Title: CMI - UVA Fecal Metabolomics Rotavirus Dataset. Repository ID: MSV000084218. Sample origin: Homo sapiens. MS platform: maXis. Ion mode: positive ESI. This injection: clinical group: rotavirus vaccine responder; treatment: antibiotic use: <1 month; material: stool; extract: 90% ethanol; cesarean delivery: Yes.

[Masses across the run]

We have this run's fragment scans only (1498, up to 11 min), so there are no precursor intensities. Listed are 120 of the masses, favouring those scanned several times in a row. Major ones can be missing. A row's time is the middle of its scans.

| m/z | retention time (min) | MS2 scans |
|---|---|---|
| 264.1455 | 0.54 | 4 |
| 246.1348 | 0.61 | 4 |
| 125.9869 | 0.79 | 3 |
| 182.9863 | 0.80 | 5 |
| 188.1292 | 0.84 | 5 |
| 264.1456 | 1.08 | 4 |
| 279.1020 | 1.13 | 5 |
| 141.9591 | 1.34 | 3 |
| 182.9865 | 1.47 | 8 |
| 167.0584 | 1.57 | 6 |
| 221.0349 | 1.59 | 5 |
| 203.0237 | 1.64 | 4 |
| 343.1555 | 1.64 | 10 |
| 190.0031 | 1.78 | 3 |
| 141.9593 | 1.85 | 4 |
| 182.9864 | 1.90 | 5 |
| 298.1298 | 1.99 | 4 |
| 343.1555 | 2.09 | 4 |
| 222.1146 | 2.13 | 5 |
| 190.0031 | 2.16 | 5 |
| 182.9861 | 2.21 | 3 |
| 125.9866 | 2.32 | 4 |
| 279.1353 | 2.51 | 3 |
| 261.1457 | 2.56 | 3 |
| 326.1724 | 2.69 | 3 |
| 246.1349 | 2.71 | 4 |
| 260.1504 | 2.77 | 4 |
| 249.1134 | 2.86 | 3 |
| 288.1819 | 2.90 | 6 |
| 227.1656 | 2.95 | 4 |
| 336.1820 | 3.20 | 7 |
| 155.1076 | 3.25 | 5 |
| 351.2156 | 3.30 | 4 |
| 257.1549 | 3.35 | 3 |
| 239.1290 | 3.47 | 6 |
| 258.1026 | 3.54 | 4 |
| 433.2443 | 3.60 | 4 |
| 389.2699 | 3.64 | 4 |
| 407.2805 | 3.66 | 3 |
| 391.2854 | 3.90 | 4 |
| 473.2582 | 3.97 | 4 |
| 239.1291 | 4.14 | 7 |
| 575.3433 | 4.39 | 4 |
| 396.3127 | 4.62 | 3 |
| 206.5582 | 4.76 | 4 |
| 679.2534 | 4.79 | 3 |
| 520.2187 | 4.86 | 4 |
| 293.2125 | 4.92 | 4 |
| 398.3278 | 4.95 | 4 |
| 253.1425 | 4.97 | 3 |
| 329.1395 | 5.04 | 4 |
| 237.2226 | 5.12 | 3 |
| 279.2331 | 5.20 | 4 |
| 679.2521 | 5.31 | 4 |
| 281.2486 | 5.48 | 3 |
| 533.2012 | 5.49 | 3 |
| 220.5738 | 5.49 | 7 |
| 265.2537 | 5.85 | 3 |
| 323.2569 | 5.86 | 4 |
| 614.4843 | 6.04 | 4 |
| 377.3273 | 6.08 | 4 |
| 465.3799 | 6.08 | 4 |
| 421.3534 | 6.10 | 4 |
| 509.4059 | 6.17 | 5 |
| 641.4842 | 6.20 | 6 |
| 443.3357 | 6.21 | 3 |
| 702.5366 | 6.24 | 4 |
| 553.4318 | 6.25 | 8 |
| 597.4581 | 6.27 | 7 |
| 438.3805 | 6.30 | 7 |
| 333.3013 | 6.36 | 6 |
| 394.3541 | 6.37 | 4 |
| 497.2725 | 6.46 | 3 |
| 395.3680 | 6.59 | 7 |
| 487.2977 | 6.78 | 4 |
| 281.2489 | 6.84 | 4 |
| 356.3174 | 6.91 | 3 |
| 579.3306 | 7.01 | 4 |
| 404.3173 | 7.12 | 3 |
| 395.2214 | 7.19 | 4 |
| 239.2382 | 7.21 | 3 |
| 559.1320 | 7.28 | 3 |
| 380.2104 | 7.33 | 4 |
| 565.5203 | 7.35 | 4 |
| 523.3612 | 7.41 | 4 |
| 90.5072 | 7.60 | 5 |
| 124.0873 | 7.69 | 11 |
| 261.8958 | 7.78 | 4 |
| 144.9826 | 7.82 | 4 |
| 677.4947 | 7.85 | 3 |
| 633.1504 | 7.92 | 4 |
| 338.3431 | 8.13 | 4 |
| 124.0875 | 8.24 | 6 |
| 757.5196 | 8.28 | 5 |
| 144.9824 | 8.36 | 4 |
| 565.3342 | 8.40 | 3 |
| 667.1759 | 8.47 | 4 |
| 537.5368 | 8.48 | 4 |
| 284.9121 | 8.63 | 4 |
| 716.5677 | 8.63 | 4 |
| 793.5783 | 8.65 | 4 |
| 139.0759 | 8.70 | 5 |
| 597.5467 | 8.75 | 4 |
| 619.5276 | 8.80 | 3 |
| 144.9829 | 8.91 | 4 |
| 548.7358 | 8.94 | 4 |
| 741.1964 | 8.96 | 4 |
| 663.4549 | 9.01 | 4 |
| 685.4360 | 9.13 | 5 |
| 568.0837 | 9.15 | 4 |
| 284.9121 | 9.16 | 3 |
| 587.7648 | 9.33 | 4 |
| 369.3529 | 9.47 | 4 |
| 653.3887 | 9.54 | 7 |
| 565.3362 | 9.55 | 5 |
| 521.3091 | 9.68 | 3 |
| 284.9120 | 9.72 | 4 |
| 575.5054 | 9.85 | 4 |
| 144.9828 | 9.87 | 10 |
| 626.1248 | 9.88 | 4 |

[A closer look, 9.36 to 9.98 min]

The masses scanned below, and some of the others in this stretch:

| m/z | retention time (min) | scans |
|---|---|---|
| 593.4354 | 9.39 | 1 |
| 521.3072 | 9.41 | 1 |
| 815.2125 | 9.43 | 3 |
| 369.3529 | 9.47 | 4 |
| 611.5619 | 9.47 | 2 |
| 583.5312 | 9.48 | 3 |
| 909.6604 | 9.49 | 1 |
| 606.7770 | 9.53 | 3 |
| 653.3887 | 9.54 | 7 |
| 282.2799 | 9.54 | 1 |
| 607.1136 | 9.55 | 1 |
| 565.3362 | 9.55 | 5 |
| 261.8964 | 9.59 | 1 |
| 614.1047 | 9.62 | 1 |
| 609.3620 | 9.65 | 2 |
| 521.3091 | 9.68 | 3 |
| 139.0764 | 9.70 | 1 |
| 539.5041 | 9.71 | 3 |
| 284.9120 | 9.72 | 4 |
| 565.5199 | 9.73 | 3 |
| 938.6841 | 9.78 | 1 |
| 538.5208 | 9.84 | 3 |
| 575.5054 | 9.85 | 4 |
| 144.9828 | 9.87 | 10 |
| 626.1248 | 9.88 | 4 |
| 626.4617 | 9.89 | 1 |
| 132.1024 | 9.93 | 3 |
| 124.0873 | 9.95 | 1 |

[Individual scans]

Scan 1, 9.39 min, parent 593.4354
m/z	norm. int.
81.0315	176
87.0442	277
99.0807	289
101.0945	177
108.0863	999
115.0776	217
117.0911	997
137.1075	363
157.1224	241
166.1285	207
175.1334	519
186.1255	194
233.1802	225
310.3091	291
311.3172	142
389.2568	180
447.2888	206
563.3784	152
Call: Fragments with one fitting formula: 137.1075 C8H13N2+, 87.0442 C4H7O2+.

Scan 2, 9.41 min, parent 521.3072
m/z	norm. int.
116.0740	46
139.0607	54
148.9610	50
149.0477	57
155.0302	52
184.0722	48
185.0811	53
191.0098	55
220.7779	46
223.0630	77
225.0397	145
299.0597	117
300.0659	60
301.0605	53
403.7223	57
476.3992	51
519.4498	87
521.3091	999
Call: Reads as siloxane background ion. A better scan would help confirm this. Confidence 0.84.

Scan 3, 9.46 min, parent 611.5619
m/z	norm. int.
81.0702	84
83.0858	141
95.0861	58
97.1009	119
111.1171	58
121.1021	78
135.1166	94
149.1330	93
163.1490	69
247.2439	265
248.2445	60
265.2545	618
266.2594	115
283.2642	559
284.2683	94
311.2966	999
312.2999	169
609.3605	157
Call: Best ion formula, uncertain: C38H75O5+. Another ion of the same compound would help confirm this. Confidence 0.84.
Annotated peaks:
m/z 81.0702 C6H9+
m/z 83.0858 C6H11+
m/z 95.0861 C7H11+
m/z 97.1009 C7H13+
m/z 111.1171 C8H15+
m/z 121.1021 C9H13+
m/z 135.1166 C10H15+
m/z 149.1330 C11H17+
m/z 163.1490 C12H19+
m/z 247.2439 C18H31+
m/z 265.2545 C18H33O+
m/z 283.2642 C18H35O2+
m/z 311.2966 C20H39O2+

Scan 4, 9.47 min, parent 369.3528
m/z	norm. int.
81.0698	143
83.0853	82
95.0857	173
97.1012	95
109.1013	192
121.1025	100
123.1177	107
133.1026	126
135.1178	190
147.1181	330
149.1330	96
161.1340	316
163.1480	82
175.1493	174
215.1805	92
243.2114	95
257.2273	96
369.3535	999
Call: Composition C27H45+; not identified further. Confidence 1.00.
Annotated peaks:
m/z 81.0698 C6H9+
m/z 83.0853 C6H11+
m/z 95.0857 C7H11+
m/z 97.1012 C7H13+
m/z 109.1013 C8H13+
m/z 121.1025 C9H13+
m/z 123.1177 C9H15+
m/z 133.1026 C10H13+
m/z 135.1178 C10H15+
m/z 147.1181 C11H15+
m/z 149.1330 C11H17+
m/z 161.1340 C12H17+
m/z 163.1480 C12H19+
m/z 175.1493 C13H19+
m/z 215.1805 C16H23+
m/z 243.2114 C18H27+
m/z 257.2273 C19H29+
m/z 369.3535 C27H45+ precursor

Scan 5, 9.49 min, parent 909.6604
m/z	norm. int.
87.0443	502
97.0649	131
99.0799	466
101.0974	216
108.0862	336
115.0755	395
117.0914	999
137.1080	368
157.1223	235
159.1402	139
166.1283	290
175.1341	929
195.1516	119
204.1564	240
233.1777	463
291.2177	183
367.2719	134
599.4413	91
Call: Fragments with one fitting formula: 137.1080 C8H13N2+, 101.0974 C6H13O+, 87.0443 C4H7O2+.

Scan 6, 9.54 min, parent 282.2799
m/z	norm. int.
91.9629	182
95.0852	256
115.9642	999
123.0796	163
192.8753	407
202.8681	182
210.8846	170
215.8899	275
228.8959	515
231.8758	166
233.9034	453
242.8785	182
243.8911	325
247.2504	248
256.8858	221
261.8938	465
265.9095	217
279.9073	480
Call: Best ion formula, uncertain: C18H36NO+. Much of the strong signal is not assigned to this ion.

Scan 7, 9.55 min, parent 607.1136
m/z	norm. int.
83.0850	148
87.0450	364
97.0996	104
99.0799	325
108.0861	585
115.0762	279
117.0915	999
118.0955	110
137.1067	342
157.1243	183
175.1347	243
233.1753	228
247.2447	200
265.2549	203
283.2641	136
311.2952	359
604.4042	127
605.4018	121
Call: Fragments with one fitting formula: 117.0915 C6H13O2+, 115.0762 C6H11O2+, 87.0450 C4H7O2+, 83.0850 C6H11+.

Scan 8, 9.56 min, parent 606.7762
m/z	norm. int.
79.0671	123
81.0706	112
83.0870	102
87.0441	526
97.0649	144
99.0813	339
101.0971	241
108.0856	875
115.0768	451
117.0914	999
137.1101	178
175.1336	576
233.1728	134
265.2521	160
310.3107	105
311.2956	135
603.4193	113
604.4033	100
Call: Fragments with one fitting formula: 101.0971 C6H13O+, 99.0813 C6H11O+, 87.0441 C4H7O2+, 81.0706 C6H9+.

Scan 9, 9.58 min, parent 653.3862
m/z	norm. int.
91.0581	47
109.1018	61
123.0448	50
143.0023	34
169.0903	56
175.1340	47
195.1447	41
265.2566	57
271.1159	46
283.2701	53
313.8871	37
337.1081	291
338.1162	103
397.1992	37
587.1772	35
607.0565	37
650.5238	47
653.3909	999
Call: Fragments with one fitting formula: 123.0448 C7H7O2+, 109.1018 C8H13+.

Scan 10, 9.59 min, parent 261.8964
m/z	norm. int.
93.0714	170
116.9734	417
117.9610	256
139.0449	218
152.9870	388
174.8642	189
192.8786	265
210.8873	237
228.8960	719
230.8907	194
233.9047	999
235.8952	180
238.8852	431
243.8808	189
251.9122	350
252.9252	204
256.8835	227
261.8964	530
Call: Reads as inorganic or metal-containing ion. Confidence 0.65.

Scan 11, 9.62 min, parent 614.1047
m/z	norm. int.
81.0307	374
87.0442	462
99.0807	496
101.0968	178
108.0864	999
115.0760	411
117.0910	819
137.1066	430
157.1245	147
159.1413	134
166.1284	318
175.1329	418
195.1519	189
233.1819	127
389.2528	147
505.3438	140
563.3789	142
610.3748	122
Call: Fragments with one fitting formula: 115.0760 C6H11O2+, 101.0968 C6H13O+, 87.0442 C4H7O2+.

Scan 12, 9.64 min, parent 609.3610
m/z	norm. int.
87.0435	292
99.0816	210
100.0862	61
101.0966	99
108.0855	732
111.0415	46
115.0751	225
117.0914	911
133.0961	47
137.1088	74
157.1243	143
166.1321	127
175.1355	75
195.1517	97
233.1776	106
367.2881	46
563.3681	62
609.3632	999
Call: Fragments with one fitting formula: 101.0966 C6H13O+, 99.0816 C6H11O+.

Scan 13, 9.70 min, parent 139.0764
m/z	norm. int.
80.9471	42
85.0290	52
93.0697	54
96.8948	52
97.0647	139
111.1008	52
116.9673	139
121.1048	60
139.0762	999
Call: Best ion formula, uncertain: C8H11O2+.

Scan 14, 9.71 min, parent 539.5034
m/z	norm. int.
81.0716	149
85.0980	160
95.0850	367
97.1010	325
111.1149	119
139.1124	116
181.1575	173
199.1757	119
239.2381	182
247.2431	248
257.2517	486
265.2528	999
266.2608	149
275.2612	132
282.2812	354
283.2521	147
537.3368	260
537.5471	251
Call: Composition C34H67O4+; not identified further. A better scan would help confirm this.

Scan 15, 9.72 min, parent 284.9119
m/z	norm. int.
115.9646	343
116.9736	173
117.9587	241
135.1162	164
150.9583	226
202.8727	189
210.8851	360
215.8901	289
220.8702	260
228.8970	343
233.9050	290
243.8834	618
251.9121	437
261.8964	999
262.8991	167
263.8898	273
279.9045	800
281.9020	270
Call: Reads as inorganic or metal-containing ion. Confidence 0.65.

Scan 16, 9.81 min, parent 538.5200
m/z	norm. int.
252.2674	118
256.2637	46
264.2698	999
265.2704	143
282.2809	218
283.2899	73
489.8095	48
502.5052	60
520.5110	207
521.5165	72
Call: ceramide; Cer 18:1;O2/16:0; C34H67NO3; [M+H]+. Double-bond positions are not determined.
Annotated peaks:
m/z 256.2637 C16H34NO+
m/z 264.2698 C18H34N+
m/z 282.2809 C18H36NO+
m/z 520.5110 C34H66NO2+ (loss of H2O)

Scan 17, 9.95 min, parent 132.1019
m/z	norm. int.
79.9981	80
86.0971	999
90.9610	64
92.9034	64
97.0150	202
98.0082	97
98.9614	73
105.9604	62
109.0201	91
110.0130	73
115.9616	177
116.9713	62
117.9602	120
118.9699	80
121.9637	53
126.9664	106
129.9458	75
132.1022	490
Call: Ion C6H14NO2+, likely [M+H]+ of C6H13NO2; structure open. Confidence 0.81. Class: Carboxylic acids and derivatives. A better scan would help confirm this.
Chance of each structure for C6H13NO2 [M+H]+:
0.08 Leucine, CC(C)CC(N)C(=O)O
0.03 Isoleucine, CCC(C)C(N)C(=O)O
0.89 none of these
Annotated peaks:
m/z 86.0971 C5H12N+ (loss of CH2O2)
m/z 132.1022 C6H14NO2+ precursor

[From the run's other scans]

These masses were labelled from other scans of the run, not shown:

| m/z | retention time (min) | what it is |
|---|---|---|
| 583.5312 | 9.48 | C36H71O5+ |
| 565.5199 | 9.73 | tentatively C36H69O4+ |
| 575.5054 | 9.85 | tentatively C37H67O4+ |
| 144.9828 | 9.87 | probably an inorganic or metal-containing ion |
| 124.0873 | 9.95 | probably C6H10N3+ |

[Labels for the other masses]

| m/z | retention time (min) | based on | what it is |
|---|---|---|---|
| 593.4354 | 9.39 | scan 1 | unknown |
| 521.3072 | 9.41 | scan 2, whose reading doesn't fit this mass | unknown |
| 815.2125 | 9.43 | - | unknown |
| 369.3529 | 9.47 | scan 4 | C27H45+ |
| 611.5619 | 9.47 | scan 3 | tentatively C38H75O5+ |
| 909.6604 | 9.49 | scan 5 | unknown |
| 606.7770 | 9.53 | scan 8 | unknown |
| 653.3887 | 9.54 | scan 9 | unknown |
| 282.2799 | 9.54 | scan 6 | tentatively C18H36NO+ (the spectrum may be mixed) |
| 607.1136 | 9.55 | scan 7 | unknown |
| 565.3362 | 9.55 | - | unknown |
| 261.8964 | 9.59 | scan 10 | probably an inorganic or metal-containing ion |
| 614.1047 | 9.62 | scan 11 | unknown |
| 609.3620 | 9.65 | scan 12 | unknown |
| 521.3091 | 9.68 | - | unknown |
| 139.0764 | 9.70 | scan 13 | tentatively C8H11O2+ |
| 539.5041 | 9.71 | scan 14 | probably C34H67O4+ |
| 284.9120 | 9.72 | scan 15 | probably an inorganic or metal-containing ion |
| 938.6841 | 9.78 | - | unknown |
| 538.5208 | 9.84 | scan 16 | Cer 18:1;O2/16:0, C34H67NO3 [M+H]+ |
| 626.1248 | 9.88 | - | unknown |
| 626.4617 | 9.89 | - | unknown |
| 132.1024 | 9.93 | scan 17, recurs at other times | probably C6H13NO2 [M+H]+ (perhaps background, or a peak's tail) |